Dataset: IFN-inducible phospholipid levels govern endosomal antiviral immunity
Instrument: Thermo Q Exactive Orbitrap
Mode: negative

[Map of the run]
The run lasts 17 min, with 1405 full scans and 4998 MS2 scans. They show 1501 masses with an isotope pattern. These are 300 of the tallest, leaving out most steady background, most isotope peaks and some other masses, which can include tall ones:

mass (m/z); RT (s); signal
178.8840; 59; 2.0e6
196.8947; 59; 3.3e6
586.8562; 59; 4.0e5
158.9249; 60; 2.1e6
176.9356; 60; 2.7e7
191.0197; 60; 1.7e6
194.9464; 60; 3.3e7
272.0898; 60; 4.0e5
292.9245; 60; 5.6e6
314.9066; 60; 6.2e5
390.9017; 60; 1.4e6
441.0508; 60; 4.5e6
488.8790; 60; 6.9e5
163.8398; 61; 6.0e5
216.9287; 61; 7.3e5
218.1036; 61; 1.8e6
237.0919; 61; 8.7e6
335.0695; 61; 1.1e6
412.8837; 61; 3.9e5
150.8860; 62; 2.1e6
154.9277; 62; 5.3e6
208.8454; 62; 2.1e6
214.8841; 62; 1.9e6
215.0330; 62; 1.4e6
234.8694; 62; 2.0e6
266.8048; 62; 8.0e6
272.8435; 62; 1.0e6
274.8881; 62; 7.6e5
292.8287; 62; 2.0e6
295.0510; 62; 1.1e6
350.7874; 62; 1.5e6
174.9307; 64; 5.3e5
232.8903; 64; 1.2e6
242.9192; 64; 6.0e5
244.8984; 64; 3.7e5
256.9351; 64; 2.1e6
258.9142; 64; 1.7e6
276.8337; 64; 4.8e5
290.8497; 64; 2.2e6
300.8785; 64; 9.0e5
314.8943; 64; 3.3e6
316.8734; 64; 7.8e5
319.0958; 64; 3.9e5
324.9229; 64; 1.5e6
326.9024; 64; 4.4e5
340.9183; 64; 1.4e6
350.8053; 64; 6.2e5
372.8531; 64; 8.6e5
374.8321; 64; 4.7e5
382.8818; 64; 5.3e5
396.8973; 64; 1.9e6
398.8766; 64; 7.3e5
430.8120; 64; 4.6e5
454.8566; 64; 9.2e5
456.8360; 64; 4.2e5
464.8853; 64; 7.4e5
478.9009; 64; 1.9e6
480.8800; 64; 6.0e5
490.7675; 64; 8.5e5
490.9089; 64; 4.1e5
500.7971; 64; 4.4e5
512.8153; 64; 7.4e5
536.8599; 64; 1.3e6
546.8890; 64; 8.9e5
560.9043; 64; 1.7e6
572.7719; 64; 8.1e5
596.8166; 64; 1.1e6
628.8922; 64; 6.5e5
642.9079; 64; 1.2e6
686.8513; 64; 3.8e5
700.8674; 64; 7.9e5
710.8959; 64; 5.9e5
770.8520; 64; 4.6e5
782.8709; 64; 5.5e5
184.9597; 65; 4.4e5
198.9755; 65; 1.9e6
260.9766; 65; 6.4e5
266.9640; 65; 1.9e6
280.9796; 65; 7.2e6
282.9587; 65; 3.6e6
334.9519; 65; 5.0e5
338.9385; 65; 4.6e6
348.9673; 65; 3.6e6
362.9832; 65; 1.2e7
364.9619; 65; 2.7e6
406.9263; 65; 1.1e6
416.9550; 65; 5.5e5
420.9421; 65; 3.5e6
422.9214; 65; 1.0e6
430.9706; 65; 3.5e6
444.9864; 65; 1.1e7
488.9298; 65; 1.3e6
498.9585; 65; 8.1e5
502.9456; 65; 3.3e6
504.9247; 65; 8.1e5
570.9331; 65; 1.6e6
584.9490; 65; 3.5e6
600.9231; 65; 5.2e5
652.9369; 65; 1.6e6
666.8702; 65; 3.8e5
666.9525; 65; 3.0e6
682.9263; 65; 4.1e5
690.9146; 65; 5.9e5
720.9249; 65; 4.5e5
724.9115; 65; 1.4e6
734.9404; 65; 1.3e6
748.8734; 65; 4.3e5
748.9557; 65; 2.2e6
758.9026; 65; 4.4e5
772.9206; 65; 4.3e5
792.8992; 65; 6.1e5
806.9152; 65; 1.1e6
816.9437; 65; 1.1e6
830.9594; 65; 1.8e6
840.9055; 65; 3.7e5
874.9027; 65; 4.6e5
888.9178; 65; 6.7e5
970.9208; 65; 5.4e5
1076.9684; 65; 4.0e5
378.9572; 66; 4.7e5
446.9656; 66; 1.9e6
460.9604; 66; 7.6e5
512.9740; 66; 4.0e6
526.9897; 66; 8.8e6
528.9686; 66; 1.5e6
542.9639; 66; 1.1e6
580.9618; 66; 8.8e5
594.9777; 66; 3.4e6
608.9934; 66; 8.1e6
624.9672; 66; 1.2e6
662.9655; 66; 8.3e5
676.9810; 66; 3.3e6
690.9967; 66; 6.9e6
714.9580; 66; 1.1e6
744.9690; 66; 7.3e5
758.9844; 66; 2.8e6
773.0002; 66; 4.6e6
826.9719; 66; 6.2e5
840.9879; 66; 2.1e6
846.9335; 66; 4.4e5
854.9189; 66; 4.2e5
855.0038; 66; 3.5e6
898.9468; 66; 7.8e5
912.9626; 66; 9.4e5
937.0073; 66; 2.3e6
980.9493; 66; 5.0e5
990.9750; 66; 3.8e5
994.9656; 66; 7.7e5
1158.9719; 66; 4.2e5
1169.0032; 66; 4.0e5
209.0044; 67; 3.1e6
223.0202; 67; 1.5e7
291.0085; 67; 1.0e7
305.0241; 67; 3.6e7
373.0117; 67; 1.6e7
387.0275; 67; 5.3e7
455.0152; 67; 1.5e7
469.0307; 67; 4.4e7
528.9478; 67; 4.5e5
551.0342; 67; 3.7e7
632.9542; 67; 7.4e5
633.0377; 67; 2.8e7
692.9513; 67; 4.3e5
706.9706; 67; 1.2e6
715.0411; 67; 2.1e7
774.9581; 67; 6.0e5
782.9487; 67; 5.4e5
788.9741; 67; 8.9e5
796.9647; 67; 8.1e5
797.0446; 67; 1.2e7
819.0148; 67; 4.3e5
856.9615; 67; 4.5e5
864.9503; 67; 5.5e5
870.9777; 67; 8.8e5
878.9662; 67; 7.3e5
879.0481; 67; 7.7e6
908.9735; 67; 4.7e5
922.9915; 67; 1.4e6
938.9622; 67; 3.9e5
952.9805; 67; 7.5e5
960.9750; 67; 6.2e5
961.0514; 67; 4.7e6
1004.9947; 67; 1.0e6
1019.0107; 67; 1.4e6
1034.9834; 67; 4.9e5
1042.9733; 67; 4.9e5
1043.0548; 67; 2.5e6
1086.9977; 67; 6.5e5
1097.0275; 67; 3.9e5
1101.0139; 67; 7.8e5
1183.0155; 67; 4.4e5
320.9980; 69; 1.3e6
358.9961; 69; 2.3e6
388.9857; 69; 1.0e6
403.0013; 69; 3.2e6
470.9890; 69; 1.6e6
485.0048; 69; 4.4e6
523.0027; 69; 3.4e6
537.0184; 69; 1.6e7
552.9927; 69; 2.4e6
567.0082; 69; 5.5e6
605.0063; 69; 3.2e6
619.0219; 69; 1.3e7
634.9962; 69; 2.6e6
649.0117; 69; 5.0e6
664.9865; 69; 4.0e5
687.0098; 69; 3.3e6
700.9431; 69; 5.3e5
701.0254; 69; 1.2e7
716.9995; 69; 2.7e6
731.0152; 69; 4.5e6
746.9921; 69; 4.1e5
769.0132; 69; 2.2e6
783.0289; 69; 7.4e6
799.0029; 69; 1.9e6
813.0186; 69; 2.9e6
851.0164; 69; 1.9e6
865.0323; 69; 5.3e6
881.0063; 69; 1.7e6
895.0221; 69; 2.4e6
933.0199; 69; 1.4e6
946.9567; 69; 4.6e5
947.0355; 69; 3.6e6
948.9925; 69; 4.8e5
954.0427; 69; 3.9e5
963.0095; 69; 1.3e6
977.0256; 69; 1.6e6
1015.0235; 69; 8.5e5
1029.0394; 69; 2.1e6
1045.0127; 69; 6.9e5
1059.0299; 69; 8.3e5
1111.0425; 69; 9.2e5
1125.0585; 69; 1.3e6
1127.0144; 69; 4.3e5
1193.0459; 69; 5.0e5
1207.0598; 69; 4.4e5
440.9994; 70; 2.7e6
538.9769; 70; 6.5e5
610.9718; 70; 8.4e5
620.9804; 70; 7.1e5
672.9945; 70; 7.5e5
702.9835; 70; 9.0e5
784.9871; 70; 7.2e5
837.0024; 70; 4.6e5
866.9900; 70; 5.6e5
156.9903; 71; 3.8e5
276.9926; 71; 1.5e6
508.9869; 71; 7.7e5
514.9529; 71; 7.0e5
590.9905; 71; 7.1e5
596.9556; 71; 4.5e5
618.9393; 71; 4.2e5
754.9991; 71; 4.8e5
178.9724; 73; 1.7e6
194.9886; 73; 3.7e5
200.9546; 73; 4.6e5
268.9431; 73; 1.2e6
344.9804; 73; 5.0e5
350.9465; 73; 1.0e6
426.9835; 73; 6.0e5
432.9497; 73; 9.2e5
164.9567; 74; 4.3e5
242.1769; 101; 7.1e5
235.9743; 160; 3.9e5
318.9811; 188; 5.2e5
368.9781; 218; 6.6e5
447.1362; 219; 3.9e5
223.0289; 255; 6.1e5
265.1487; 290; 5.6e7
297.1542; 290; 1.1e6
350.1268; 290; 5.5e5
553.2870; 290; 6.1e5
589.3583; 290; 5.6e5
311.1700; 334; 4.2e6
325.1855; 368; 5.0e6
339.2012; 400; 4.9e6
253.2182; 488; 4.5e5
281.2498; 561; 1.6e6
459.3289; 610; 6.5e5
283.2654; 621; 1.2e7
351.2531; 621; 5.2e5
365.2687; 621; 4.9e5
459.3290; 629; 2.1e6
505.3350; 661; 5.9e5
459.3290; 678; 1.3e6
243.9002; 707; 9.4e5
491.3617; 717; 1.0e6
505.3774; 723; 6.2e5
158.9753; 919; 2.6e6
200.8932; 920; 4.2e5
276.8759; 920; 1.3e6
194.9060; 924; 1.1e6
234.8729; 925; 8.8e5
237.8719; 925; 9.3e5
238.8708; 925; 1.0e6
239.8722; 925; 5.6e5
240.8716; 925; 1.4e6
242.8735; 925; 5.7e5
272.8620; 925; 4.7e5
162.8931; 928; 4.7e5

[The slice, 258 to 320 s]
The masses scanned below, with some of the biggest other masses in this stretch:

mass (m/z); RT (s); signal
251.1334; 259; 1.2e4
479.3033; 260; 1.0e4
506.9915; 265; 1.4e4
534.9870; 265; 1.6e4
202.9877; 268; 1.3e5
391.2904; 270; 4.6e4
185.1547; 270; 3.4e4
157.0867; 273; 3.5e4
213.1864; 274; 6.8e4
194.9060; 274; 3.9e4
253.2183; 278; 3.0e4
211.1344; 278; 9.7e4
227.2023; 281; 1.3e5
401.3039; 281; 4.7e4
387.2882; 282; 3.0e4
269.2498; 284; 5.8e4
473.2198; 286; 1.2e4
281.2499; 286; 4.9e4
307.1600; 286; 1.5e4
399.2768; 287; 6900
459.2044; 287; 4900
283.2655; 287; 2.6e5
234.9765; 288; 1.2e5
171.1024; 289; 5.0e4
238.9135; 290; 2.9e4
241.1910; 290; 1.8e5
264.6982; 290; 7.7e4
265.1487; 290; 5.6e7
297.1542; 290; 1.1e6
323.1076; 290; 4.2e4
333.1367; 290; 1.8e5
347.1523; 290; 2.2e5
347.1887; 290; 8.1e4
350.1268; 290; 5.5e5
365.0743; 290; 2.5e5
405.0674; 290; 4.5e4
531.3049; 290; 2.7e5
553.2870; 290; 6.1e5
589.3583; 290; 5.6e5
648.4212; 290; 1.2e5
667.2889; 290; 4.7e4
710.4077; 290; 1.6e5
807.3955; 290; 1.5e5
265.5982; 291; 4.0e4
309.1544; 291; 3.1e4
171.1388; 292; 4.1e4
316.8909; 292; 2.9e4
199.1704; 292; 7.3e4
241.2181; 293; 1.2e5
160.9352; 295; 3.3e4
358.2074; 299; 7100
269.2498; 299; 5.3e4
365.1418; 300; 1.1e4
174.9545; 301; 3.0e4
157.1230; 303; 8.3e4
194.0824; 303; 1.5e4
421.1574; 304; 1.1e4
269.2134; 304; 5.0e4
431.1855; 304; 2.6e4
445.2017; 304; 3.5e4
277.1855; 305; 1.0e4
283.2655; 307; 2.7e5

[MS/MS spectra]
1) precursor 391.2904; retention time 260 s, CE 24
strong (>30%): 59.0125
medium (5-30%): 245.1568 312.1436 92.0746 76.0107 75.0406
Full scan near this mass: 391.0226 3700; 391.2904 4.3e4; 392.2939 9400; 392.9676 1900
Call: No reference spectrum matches. Candidate ion formulas, none certain: C21H43O4S- 0.08.

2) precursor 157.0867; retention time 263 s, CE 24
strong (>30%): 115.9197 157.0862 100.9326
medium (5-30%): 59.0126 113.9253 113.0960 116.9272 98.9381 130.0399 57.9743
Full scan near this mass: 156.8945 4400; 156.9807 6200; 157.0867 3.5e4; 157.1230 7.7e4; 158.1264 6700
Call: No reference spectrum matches. Formula: undetermined. The spectrum may be mixed.

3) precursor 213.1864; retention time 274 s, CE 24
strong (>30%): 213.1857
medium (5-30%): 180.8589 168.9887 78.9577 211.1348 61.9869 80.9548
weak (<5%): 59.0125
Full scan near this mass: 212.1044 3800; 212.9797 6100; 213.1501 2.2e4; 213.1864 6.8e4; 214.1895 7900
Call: Best ion formula, uncertain: C13H25O2-. This scan alone may not settle the call.

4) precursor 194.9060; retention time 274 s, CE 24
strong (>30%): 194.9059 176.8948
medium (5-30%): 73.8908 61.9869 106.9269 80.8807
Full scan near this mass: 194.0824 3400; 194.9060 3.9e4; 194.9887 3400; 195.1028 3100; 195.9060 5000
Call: Likely inorganic or metal-containing ion.

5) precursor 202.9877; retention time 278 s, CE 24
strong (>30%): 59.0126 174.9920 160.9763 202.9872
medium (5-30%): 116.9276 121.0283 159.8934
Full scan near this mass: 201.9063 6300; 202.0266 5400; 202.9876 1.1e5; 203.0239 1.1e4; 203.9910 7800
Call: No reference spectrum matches. Candidate ion formulas, none certain: C3H9O6P2- 0.59. The first would be C3H10O6P2 as [M-H]-. If C3H9O6P2-: assigned ions: 174.9920 C2H9O5P2-, 160.9763 CH7O5P2-, 59.0126 C2H3O2-. Losses from the precursor: CO to 174.9920, C2H2O to 160.9763.

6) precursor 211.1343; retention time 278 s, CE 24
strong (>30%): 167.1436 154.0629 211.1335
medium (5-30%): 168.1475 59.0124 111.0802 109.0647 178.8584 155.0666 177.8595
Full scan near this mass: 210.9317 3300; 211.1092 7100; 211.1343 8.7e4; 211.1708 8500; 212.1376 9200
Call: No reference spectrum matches. Candidate ion formulas, none certain: C12H19O3- 0.84. The first would be C12H20O3 as [M-H]-. If C12H19O3-: assigned ions: 167.1436 C11H19O-, 109.0647 C7H9O-. Losses from the precursor: CO2 to 167.1436.

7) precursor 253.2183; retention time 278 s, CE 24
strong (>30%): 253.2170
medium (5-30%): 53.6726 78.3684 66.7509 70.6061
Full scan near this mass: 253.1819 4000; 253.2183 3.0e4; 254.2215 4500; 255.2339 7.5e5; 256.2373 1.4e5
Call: Best ion formula, uncertain: C16H29O2-. This scan alone may not settle the call.

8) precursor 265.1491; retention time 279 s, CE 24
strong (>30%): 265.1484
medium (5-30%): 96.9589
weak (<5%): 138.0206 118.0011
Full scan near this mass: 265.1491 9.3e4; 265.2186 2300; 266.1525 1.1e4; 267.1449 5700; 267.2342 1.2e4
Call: [M-H]- of C12H26O4S; probably Dodecyl sulfate, CCCCCCCCCCCCOS(=O)(=O)O or a near isomer. Class: Organic sulfuric acids and derivatives. This scan alone may not settle the call.
Peak assignments:
96.9589 = HO4S- (loss of C12H24)
265.1484 = C12H25O4S- (precursor)

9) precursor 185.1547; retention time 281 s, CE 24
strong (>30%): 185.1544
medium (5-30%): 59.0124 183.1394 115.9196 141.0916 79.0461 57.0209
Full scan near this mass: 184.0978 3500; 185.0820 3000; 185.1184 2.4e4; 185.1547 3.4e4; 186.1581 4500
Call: Best ion formula, uncertain: C11H21O2-.

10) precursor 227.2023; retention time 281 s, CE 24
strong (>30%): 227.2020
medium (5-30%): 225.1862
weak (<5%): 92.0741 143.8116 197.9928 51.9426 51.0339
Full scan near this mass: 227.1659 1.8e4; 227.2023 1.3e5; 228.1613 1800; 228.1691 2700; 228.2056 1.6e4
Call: Best ion formula, uncertain: C14H27O2-.

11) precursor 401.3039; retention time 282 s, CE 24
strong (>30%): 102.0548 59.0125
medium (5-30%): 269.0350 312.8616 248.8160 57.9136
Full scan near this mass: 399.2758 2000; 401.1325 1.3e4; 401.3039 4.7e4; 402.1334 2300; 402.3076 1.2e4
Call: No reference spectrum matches. Candidate ion formulas, none certain: C21H41N2O5- 0.32.

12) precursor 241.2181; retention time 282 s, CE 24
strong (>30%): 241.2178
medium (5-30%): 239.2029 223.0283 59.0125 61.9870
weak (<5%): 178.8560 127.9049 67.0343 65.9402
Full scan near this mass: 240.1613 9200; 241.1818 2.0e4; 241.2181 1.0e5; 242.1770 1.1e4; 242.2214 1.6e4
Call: Best ion formula, uncertain: C15H29O2-.

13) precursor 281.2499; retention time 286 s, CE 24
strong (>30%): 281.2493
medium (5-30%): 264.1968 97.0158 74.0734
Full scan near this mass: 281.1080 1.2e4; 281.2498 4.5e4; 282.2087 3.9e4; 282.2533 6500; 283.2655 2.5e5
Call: Best ion formula, uncertain: C18H33O2-. This scan alone may not settle the call.

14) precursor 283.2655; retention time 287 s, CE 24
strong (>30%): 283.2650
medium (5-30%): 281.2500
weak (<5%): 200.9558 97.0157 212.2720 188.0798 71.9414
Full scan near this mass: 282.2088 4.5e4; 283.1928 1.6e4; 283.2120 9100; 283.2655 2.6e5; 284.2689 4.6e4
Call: The ion is C18H35O2-.

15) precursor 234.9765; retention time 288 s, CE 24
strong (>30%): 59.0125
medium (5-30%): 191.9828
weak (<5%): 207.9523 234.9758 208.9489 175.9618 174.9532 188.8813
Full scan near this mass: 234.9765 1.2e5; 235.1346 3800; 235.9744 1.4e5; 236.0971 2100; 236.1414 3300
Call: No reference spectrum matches. Candidate ion formulas, none certain: C6H4ClN2O6- 0.43.

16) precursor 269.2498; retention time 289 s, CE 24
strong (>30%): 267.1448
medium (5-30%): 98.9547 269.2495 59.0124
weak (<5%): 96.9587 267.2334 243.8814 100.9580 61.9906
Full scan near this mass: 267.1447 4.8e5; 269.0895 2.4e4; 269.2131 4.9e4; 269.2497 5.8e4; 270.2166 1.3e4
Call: Best ion formula, uncertain: C17H33O2-. This scan alone may not settle the call. Some main peaks are unassigned, so the spectrum may be mixed. The spectrum may be mixed.

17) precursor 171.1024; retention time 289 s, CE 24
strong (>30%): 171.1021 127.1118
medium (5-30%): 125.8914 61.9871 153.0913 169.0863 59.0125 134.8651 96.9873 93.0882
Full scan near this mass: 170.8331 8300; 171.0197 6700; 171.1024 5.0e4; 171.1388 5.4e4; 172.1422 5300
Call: Best ion formula, uncertain: C9H15O3-. This scan alone may not settle the call. The spectrum may be mixed.

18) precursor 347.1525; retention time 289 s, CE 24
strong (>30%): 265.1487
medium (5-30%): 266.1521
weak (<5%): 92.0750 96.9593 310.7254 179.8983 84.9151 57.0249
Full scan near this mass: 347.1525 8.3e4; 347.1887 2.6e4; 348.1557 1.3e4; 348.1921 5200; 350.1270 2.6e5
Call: Appears at about the same time as scan 8, and together they fit one molecule, C12H26O4S, as [M-H]- there and [M-H+CH3COONa]- here. Without that clue: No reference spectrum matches. Candidate ion formulas, none certain: C16H27O6S- 0.43.

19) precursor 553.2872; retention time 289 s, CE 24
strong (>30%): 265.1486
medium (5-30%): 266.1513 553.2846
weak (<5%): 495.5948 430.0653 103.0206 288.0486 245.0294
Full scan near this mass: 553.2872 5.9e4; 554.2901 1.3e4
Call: Appears at about the same time as scan 8, and the two masses fit one molecule, C12H26O4S, as [M-H]- there and [2M+Na-2H]- here. The ion is then C24H50NaO8S2-.
Peak assignments:
265.1486 = C12H25O4S-
553.2846 = C24H50NaO8S2- (precursor)

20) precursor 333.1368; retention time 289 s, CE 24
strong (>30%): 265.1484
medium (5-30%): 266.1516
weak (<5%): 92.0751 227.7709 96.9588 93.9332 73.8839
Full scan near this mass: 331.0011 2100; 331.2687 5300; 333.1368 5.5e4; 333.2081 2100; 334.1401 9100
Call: Comes out with scan 8, and the two masses fit one molecule, C12H26O4S, as [M-H]- there and [M-H+HCOONa]- here. [M-H+HCOONa]- of C12H26O4S; probably Dodecyl sulfate, CCCCCCCCCCCCOS(=O)(=O)O or a near isomer. This ion alone may not settle the call.
Peak assignments:
265.1484 = C12H25O4S- (loss of CHNaO2)

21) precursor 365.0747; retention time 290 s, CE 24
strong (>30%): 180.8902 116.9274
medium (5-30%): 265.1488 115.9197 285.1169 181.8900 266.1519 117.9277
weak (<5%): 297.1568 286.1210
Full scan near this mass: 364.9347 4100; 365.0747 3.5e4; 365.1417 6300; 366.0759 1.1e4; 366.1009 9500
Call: Likely inorganic or metal-containing ion.

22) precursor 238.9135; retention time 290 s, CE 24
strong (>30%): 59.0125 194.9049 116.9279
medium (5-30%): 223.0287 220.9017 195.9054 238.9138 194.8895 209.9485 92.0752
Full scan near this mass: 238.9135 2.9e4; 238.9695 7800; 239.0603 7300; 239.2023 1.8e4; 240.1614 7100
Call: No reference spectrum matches. Formula: undetermined. The spectrum may be mixed.

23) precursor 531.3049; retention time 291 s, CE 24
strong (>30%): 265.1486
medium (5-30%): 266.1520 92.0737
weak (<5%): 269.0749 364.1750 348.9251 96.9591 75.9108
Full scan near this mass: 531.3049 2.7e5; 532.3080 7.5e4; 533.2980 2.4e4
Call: Appears at about the same time as scan 8, and the two masses fit one molecule, C12H26O4S, as [M-H]- there and [2M-H]- here. That would make the ion C24H51O8S2-.
Peak assignments:
265.1486 = C12H25O4S-

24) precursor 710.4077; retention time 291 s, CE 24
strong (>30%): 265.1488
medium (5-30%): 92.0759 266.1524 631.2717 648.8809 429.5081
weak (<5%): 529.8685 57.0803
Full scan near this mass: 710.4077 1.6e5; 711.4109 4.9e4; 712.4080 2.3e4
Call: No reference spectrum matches. Candidate ion formulas, none certain: C30H65NO15P- 0.27; C37H61NO10P- 0.22.

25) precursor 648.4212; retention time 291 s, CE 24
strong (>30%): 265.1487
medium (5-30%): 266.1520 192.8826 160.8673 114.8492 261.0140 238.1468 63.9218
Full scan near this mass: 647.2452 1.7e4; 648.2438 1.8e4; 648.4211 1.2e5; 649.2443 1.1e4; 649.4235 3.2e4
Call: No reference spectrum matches. Candidate ion formulas, none certain: C33H63NO9P- 0.20.

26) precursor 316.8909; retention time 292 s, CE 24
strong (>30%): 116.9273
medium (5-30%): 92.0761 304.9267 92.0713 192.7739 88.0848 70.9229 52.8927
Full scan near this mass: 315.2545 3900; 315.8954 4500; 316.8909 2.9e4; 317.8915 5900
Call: Likely inorganic or metal-containing ion.

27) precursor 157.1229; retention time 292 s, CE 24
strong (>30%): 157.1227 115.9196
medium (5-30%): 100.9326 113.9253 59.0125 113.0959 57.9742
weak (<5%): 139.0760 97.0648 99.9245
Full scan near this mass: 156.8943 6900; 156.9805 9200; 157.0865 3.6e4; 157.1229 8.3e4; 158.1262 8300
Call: Best ion formula, uncertain: C9H17O2-.

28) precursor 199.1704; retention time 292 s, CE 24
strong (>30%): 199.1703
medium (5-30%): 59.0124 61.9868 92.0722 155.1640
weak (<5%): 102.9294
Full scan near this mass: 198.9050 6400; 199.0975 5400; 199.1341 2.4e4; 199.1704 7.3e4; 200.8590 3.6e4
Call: Best ion formula, uncertain: C12H23O2-.

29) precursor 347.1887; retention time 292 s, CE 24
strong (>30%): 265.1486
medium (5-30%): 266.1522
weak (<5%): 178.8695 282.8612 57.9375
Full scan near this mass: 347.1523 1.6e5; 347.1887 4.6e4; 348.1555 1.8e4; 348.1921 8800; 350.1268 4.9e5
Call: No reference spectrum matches. Candidate ion formulas, none certain: C21H23N4O- 0.49. The spectrum may be mixed.

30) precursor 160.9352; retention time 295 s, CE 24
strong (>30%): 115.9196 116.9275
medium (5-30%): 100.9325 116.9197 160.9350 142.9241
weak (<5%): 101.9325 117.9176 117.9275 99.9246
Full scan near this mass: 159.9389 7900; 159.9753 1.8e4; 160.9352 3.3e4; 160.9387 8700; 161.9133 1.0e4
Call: Likely inorganic or metal-containing ion.

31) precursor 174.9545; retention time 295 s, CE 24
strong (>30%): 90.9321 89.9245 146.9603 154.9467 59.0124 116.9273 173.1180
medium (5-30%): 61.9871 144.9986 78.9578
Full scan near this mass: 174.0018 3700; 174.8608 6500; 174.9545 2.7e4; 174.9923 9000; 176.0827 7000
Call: Likely inorganic or metal-containing ion.

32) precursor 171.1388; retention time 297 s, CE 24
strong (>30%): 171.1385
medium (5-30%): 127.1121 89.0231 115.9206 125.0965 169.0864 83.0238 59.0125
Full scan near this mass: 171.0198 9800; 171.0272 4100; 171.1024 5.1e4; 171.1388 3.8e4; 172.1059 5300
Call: Likely formula C10H20O2 ([M-H]-, ion C10H19O2-). This scan alone may not settle the call. The spectrum may be mixed.
Peak assignments:
59.0125 = C2H3O2- (loss of C8H16)
125.0965 = C8H13O- (loss of C2H6O)
127.1121 = C8H15O- (loss of C2H4O)
171.1385 = C10H19O2- (precursor)
Ranked candidates for C10H20O2 [M-H]-:
2-ethyl-4,4-dimethylhexanoic acid, CCC(CC(C)(C)CC)C(=O)O, p=10%
4-methyl-2-(propan-2-yl)hexanoic acid, CCC(C)CC(C(=O)O)C(C)C, p=3%
not listed, p=87%

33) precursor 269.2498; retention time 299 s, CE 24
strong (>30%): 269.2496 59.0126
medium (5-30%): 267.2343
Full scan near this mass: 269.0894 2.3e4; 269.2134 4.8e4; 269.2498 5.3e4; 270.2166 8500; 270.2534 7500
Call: Likely formula C17H34O2 ([M-H]-, ion C17H33O2-). Class: Fatty Acyls.
Peak assignments:
59.0126 = C2H3O2-
269.2496 = C17H33O2- (precursor)
Ranked candidates for C17H34O2 [M-H]-:
17-hydroxyheptadecanal, O=CCCCCCCCCCCCCCCCCO, p=14%
heptadec-4-ene-1,2-diol, CCCCCCCCCCCCC=CCC(O)CO, p=7%
17-hydroxyheptadecan-2-one, CC(=O)CCCCCCCCCCCCCCCO, p=4%
not listed, p=75%

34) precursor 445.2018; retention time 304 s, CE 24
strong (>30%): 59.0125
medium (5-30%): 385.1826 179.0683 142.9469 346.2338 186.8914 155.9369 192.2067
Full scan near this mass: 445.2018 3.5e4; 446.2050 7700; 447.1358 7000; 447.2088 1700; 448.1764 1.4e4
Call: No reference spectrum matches. Formula: undetermined. Losses from the precursor: C2H4O2 to 385.1826.

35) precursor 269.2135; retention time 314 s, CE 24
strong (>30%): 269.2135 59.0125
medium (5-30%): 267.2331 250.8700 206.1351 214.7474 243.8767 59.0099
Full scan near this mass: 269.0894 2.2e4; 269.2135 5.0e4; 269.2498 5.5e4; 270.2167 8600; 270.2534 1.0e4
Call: Best ion formula, uncertain: C16H29O3-. This scan alone may not settle the call. The spectrum may be mixed.

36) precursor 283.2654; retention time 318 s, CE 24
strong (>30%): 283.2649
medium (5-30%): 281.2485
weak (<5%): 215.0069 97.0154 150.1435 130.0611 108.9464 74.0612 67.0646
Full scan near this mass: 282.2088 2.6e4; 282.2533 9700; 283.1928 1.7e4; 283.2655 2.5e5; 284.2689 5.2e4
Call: Best ion formula, uncertain: C18H35O2-. This scan alone may not settle the call.

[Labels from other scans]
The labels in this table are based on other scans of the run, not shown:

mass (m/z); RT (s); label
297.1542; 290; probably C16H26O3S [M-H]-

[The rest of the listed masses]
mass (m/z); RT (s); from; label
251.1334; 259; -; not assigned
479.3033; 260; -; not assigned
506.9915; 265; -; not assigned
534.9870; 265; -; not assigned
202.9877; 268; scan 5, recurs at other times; not assigned (perhaps background, or a peak's tail)
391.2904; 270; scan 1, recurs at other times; not assigned (perhaps background, or a peak's tail)
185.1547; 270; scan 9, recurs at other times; tentatively C11H21O2- (perhaps background, or a peak's tail)
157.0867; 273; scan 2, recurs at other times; not assigned (perhaps background, or a peak's tail)
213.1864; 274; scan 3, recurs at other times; tentatively C13H25O2- (perhaps background, or a peak's tail)
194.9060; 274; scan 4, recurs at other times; probably an inorganic or metal-containing ion (perhaps background, or a peak's tail)
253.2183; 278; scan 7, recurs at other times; tentatively C16H29O2- (perhaps background, or a peak's tail)
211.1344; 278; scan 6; not assigned
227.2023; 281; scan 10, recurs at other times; tentatively C14H27O2- (perhaps background, or a peak's tail)
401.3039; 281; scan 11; not assigned
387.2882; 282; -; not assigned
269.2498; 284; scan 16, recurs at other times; tentatively C17H33O2- (the spectrum may be mixed) (perhaps background, or a peak's tail)
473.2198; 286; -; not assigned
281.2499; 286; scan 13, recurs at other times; tentatively C18H33O2- (perhaps background, or a peak's tail)
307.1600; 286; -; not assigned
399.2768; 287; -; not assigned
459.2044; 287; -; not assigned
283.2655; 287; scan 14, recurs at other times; probably C18H35O2- (perhaps background, or a peak's tail)
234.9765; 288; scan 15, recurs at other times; not assigned (perhaps background, or a peak's tail)
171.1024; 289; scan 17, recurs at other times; tentatively C9H15O3- (the spectrum may be mixed) (perhaps background, or a peak's tail)
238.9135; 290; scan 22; not assigned
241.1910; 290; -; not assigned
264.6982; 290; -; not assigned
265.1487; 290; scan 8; likely Dodecyl sulfate or an isomer, C12H26O4S [M-H]-, usually a lab contaminant
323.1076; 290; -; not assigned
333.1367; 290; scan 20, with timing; probably [M-H+HCOONa]- of the molecule that gives 265.1487 (likely Dodecyl sulfate or an isomer), usually a lab contaminant
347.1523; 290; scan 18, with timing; probably [M-H+CH3COONa]- of the molecule that gives 265.1487 (likely Dodecyl sulfate or an isomer), usually a lab contaminant
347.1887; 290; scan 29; not assigned
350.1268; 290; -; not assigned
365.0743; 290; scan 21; probably an inorganic or metal-containing ion
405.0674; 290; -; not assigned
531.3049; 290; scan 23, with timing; probably [2M-H]- of the molecule that gives 265.1487 (likely Dodecyl sulfate or an isomer), usually a lab contaminant
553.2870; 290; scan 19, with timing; probably [2M+Na-2H]- of the molecule that gives 265.1487 (likely Dodecyl sulfate or an isomer), usually a lab contaminant
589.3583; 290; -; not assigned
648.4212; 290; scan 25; not assigned
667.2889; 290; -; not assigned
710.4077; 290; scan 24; not assigned
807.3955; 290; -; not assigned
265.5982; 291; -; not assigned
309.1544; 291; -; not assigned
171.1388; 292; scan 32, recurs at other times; probably C10H20O2 [M-H]- (the spectrum may be mixed) (perhaps background, or a peak's tail)
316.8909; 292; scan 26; probably an inorganic or metal-containing ion
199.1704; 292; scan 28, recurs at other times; tentatively C12H23O2- (perhaps background, or a peak's tail)
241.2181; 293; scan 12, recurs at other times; tentatively C15H29O2- (perhaps background, or a peak's tail)
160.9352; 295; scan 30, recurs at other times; probably an inorganic or metal-containing ion (perhaps background, or a peak's tail)
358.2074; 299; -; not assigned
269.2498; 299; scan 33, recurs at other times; probably C17H34O2 [M-H]- (perhaps background, or a peak's tail)
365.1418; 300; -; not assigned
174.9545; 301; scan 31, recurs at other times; probably an inorganic or metal-containing ion (perhaps background, or a peak's tail)
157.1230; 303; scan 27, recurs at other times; tentatively C9H17O2- (perhaps background, or a peak's tail)
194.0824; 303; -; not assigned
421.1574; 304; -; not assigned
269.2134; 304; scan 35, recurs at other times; tentatively C16H29O3- (the spectrum may be mixed) (perhaps background, or a peak's tail)
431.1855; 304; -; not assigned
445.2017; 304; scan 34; not assigned
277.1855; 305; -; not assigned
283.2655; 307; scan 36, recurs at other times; tentatively C18H35O2- (perhaps background, or a peak's tail)

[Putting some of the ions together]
- At 290 s, 5 masses probably come from one molecule, likely Dodecyl sulfate or an isomer (C12H26O4S), usually a lab contaminant: 265.1487 [M-H]-, 333.1367 [M-H+HCOONa]-, 347.1523 [M-H+CH3COONa]-, 531.3049 [2M-H]- and 553.2870 [2M+Na-2H]-.